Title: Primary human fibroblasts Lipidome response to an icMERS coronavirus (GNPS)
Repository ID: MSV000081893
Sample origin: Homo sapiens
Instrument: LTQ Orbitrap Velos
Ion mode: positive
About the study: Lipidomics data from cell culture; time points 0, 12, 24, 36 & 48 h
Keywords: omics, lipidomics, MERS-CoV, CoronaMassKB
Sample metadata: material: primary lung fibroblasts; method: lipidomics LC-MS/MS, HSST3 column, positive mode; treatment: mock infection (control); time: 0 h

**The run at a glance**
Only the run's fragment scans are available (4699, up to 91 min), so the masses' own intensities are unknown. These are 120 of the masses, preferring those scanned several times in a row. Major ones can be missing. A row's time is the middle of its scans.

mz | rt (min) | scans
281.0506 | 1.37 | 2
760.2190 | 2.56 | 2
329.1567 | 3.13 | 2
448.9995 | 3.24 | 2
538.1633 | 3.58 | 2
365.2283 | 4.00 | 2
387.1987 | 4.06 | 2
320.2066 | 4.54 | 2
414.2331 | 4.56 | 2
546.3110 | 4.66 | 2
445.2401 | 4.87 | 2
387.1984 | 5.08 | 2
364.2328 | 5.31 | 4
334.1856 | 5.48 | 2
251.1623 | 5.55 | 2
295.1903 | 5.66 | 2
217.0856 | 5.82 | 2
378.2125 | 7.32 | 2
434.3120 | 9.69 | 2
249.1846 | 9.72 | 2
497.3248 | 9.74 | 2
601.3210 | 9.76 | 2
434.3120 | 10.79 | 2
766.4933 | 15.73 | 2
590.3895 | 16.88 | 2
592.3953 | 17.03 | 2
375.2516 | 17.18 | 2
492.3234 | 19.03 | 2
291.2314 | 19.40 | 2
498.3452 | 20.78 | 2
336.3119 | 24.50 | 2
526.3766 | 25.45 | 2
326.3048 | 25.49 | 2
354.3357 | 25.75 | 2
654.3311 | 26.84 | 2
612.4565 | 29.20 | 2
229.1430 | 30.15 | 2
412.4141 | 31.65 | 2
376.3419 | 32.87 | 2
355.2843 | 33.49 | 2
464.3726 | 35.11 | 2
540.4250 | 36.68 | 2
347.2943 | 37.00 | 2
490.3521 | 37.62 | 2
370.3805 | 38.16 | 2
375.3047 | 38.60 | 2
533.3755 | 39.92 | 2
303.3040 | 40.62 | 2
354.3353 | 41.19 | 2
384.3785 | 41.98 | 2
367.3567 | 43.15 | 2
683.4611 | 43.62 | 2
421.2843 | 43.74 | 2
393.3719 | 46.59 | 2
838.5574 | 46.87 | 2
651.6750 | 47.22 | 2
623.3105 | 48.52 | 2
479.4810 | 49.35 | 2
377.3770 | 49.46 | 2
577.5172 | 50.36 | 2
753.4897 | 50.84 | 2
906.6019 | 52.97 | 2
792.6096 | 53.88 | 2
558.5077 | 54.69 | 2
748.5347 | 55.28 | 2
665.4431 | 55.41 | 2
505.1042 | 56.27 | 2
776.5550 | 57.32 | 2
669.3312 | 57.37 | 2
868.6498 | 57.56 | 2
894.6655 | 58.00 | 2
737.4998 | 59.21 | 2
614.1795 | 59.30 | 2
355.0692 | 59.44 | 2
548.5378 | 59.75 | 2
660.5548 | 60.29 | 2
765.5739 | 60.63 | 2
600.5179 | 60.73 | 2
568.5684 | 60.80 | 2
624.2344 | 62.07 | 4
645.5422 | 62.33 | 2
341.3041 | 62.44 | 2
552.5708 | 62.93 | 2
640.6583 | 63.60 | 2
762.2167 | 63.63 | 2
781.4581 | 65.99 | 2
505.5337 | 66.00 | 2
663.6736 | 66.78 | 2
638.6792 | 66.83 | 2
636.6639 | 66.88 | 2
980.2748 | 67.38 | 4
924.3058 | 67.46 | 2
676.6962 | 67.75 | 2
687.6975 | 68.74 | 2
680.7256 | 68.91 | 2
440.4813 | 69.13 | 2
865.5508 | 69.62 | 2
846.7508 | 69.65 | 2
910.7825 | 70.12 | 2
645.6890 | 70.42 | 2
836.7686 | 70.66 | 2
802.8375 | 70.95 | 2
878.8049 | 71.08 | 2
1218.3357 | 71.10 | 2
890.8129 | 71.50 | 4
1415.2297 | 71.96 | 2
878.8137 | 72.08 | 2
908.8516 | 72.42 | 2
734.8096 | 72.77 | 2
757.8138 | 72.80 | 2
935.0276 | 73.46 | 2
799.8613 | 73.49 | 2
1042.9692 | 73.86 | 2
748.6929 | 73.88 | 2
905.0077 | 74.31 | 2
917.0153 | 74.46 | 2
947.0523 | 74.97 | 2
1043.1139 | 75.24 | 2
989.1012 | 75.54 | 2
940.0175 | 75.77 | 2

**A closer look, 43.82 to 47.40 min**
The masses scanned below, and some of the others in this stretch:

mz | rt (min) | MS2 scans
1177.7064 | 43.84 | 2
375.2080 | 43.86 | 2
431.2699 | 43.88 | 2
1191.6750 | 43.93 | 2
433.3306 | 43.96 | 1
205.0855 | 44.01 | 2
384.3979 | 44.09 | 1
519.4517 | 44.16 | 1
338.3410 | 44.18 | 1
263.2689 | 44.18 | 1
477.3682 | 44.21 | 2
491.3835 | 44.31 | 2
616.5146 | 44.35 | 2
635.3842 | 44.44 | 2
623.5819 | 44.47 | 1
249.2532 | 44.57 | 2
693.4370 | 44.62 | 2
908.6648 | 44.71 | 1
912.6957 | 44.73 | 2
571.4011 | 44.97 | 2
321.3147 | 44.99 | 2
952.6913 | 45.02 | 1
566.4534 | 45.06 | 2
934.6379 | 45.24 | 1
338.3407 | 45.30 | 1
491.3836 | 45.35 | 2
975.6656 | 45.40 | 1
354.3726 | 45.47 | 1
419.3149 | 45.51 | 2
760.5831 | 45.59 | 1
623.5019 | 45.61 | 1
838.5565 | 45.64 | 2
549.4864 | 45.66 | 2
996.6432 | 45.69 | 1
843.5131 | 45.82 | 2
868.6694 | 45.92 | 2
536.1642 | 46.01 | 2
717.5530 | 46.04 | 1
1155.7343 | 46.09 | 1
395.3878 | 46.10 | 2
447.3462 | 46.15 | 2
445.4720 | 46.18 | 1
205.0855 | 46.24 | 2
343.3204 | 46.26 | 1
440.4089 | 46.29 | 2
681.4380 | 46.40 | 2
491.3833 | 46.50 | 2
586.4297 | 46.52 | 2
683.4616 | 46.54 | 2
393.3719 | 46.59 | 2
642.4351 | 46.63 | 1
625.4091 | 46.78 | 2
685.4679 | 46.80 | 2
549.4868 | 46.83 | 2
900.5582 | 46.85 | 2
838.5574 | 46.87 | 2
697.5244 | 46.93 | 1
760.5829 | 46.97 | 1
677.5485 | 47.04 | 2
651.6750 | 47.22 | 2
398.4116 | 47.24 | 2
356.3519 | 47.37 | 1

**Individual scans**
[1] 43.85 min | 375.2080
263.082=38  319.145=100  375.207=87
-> Neutral losses: C4H8 to 319.145. Ranked ion formulas (unconfirmed): C23H32ClO2+ 0.18.

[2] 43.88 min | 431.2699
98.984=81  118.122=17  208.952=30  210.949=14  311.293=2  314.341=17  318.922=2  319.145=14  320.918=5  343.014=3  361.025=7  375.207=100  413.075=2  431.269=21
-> Neutral losses: C4H8 to 375.207. By mass alone: 118.122 C6H16NO+.

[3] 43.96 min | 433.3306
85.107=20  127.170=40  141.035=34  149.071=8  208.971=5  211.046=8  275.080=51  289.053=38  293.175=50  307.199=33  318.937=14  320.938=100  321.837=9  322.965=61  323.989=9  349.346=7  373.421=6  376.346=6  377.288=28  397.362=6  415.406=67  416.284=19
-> Ion formula probably C27H45O4+. This scan alone may not settle the call. Much of the strong signal is not assigned to this ion.

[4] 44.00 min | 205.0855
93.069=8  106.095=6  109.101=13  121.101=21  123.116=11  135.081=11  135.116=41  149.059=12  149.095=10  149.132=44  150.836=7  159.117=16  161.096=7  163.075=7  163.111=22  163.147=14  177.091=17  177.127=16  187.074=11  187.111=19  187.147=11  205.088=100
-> Ion formula C12H13O3+; adduct and structure open. This scan alone may not settle the call.

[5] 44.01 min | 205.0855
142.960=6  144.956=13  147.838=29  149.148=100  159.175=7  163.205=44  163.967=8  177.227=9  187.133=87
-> Ion formula probably C12H13O3+. Much of the strong signal is not assigned to this ion.

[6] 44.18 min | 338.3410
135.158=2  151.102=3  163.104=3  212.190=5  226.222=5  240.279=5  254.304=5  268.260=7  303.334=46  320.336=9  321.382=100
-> Ion formula C22H44NO+; adduct and structure open. This scan alone may not settle the call. Much of the strong signal is not assigned to this ion.

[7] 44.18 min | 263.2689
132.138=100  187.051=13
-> Ion formula probably C14H35N2O2+.
Assigned peaks: 132.138 C7H18NO+

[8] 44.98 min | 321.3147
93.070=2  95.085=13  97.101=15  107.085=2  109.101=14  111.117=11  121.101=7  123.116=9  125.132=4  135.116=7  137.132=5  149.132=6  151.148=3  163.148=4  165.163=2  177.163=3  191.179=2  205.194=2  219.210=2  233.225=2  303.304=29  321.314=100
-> Ion formula C22H41O+; adduct and structure open.
Assigned peaks: 321.314 C22H41O+ precursor; 303.304 C22H39+; 233.225 C17H29+; 219.210 C16H27+; 205.194 C15H25+; 191.179 C14H23+; 177.163 C13H21+; 165.163 C12H21+; 163.148 C12H19+; 151.148 C11H19+; 149.132 C11H17+; 137.132 C10H17+; 135.116 C10H15+; 125.132 C9H17+; 123.116 C9H15+; 121.101 C9H13+; 111.117 C8H15+; 109.101 C8H13+; 107.085 C8H11+; 97.101 C7H13+; 95.085 C7H11+; 93.070 C7H9+

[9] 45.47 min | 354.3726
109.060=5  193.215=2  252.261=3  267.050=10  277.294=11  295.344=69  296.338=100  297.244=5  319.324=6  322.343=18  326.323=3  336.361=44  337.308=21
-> Ion formula probably C23H48NO+.

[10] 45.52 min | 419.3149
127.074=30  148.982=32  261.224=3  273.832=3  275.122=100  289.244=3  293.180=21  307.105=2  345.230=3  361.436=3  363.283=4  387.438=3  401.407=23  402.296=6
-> Ion formula probably C26H43O4+. Much of the strong signal is not assigned to this ion.

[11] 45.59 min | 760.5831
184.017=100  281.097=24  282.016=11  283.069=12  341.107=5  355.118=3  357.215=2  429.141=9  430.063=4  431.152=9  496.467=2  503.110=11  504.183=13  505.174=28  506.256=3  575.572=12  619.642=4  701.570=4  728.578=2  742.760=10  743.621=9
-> Ion formula probably C42H83NO8P+.

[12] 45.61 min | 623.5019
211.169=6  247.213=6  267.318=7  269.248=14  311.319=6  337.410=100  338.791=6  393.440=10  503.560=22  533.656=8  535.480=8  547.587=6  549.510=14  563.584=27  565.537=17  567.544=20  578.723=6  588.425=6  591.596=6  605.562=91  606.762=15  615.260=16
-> Ion formula C41H67O4+; adduct and structure open. This scan alone may not settle the call. Much of the strong signal is not assigned to this ion.

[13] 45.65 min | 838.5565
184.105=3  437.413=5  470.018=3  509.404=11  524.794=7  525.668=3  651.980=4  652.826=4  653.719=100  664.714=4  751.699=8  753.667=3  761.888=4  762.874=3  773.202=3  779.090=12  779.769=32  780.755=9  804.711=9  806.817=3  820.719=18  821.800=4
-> Ion formula C46H81NO10P+; adduct and structure open. This scan alone may not settle the call. Much of the strong signal is not assigned to this ion.

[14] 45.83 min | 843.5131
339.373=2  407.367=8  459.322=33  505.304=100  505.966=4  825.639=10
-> Ion formula probably C46H77NaO10P+.
Assigned peaks: 407.367 C30H47+

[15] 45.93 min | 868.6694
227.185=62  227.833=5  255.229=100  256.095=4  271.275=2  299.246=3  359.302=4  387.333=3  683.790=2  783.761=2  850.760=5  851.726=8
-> Ion C46H94NO13+, likely [M+NH4]+ of C46H90O13; structure open. This scan alone may not settle the call.
Candidates for C46H90O13 [M+NH4]+, with the chance of each: CCCCCCCCCCCCCC(=O)OCCOCCOCCOCCOCCOCCOCCOCCOCCOCCOC(=O)CCCCCCCCCCC (in silico), p=0.18; none of these, p=0.82
Assigned peaks: 255.229 C16H31O2+

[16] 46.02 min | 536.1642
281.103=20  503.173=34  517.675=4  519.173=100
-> Reads as siloxane background ion. This scan alone may not settle the call.

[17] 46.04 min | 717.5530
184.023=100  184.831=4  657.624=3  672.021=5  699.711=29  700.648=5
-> Ion formula probably C39H78N2O7P+. This scan alone may not settle the call.

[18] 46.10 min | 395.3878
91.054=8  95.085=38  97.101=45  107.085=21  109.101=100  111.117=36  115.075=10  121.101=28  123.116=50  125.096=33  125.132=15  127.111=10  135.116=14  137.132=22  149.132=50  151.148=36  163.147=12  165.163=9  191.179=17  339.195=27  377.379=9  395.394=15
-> Ion C26H51O2+, likely [M+H]+ of C26H50O2; structure open.
Assigned peaks: 377.379 C26H49O+; 191.179 C14H23+; 165.163 C12H21+; 163.147 C12H19+; 151.148 C11H19+; 149.132 C11H17+; 137.132 C10H17+; 135.116 C10H15+; 127.111 C8H15O+; 125.132 C9H17+; 125.096 C8H13O+; 123.116 C9H15+; 121.101 C9H13+; 115.075 C6H11O2+; 111.117 C8H15+; 109.101 C8H13+; 107.085 C8H11+; 97.101 C7H13+; 95.085 C7H11+; 91.054 C7H7+

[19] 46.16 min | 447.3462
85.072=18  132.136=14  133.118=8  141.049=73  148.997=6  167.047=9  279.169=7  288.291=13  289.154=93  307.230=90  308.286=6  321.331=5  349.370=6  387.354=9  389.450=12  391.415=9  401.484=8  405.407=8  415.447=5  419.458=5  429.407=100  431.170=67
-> Ion formula probably C28H47O4+. This scan alone may not settle the call. Much of the strong signal is not assigned to this ion.

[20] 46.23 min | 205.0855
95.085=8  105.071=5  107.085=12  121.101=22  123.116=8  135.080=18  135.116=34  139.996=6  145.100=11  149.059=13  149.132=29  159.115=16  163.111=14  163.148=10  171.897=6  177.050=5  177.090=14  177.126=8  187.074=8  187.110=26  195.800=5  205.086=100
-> Ion formula C12H13O3+; adduct and structure open. This scan alone may not settle the call.

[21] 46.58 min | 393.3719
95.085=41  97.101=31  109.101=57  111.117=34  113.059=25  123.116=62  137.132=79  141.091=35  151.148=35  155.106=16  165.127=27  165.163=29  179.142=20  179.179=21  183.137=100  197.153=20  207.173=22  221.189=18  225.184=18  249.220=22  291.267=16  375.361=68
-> Ion formula probably C26H49O2+.
Assigned peaks: 375.361 C26H47O+; 291.267 C20H35O+; 249.220 C17H29O+; 225.184 C14H25O2+; 221.189 C15H25O+; 207.173 C14H23O+; 197.153 C12H21O2+; 183.137 C11H19O2+; 179.179 C13H23+; 179.142 C12H19O+; 165.163 C12H21+; 165.127 C11H17O+; 155.106 C9H15O2+; 151.148 C11H19+; 141.091 C8H13O2+; 137.132 C10H17+; 123.116 C9H15+; 113.059 C6H9O2+; 111.117 C8H15+; 109.101 C8H13+; 97.101 C7H13+; 95.085 C7H11+

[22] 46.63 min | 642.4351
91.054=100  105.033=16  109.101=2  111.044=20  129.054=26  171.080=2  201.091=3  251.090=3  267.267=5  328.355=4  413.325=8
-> Ion C38H60NO7+, likely [M+NH4]+ of C38H56O7; structure open.
Candidates for C38H56O7 [M+NH4]+, with the chance of each: CCCCCCCCCCCCCCCCCC(=O)OCC(O)C1OC(c2ccccc2)OC2COC(c3ccccc3)OC21, p=0.06; CC(C)CCCCCCCCCCCCCCC(=O)OCC(O)C1OC(c2ccccc2)OC2COC(c3ccccc3)OC21, p=0.04; none of these, p=0.90
Assigned peaks: 413.325 C24H45O5+; 328.355 C21H46NO+; 267.267 C18H35O+; 129.054 C6H9O3+; 111.044 C6H7O2+; 105.033 C7H5O+; 91.054 C7H7+

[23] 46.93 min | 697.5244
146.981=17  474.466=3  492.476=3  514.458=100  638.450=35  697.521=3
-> [M+Na]+ of SM 32:1;O2, C37H75N2O6P.
Assigned peaks: 697.521 C37H75N2NaO6P+ precursor; 638.450 C34H66NNaO6P+; 146.981 C2H5NaO4P+

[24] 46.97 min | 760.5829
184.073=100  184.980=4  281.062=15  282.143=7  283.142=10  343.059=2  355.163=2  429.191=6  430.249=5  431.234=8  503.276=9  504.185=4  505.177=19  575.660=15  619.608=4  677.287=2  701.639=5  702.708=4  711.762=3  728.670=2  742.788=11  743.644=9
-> phosphatidylcholine; PC 34:1; C42H82NO8P; [M+H]+. Only the total of carbons and double bonds is known.
Assigned peaks: 283.142 C14H21NO5+•; 184.073 C5H15NO4P+

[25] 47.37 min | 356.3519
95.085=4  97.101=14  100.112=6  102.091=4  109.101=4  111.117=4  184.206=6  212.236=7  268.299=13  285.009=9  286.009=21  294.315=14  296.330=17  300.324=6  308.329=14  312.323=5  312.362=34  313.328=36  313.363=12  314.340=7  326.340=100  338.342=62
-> Ion C22H46NO2+, likely [M+H]+ of C22H45NO2; structure open.
Assigned peaks: 338.342 C22H44NO+; 326.340 C21H44NO+; 314.340 C20H44NO+; 312.362 C21H46N+; 308.329 C21H42N+; 300.324 C19H42NO+; 296.330 C20H42N+; 294.315 C20H40N+; 268.299 C18H38N+; 212.236 C14H30N+; 184.206 C12H26N+; 111.117 C8H15+; 100.112 C6H14N+; 97.101 C7H13+

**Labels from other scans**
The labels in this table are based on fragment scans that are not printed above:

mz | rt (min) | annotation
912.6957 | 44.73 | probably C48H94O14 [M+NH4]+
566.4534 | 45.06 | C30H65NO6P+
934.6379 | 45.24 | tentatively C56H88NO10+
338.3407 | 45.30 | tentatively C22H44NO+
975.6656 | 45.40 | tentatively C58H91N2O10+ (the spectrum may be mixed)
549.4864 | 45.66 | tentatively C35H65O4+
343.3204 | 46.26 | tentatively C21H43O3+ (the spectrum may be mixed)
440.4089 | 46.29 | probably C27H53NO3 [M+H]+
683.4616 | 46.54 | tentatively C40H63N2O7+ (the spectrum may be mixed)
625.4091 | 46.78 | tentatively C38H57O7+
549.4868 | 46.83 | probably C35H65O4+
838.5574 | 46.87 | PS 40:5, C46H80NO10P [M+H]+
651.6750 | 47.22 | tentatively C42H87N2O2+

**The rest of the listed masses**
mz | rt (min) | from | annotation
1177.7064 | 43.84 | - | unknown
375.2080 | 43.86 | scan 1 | unknown
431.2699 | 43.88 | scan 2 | unknown
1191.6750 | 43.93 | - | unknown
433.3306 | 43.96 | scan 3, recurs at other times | tentatively C27H45O4+ (the spectrum may be mixed) (perhaps background, or a peak's tail)
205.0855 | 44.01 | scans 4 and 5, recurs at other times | probably C12H13O3+ (perhaps background, or a peak's tail)
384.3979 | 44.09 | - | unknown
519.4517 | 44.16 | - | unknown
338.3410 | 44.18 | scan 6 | probably C22H44NO+ (the spectrum may be mixed)
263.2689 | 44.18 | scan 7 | tentatively C14H35N2O2+
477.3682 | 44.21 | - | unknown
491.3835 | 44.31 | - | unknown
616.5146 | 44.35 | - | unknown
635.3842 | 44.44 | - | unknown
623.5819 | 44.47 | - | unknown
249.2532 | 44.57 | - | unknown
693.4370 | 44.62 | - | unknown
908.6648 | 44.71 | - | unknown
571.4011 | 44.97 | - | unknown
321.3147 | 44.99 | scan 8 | C22H41O+
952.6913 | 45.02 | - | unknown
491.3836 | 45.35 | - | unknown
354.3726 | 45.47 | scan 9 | tentatively C23H48NO+
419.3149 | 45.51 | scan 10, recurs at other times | tentatively C26H43O4+ (the spectrum may be mixed) (perhaps background, or a peak's tail)
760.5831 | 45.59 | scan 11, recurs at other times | tentatively C42H83NO8P+ (perhaps background, or a peak's tail)
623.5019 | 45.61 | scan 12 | probably C41H67O4+ (the spectrum may be mixed)
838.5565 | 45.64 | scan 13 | probably C46H81NO10P+ (the spectrum may be mixed)
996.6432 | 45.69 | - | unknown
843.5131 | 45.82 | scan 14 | tentatively C46H77NaO10P+
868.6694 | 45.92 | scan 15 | probably C46H90O13 [M+NH4]+
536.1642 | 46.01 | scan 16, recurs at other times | probably a siloxane background ion (perhaps background, or a peak's tail)
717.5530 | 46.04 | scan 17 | tentatively C39H78N2O7P+
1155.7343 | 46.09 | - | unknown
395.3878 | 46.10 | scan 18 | probably C26H50O2 [M+H]+
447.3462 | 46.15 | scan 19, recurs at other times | tentatively C28H47O4+ (the spectrum may be mixed) (perhaps background, or a peak's tail)
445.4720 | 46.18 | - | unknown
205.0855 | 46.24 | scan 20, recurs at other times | probably C12H13O3+ (perhaps background, or a peak's tail)
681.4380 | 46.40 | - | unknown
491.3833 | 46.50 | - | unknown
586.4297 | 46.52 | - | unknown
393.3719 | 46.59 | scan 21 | tentatively C26H49O2+
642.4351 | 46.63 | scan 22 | probably C38H56O7 [M+NH4]+
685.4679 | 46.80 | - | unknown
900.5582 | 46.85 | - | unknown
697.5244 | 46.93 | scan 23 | SM 32:1;O2, C37H75N2O6P [M+Na]+
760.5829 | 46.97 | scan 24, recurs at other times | PC 34:1, C42H82NO8P [M+H]+ (perhaps background, or a peak's tail)
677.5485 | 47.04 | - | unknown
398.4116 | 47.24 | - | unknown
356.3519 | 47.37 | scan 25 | probably C22H45NO2 [M+H]+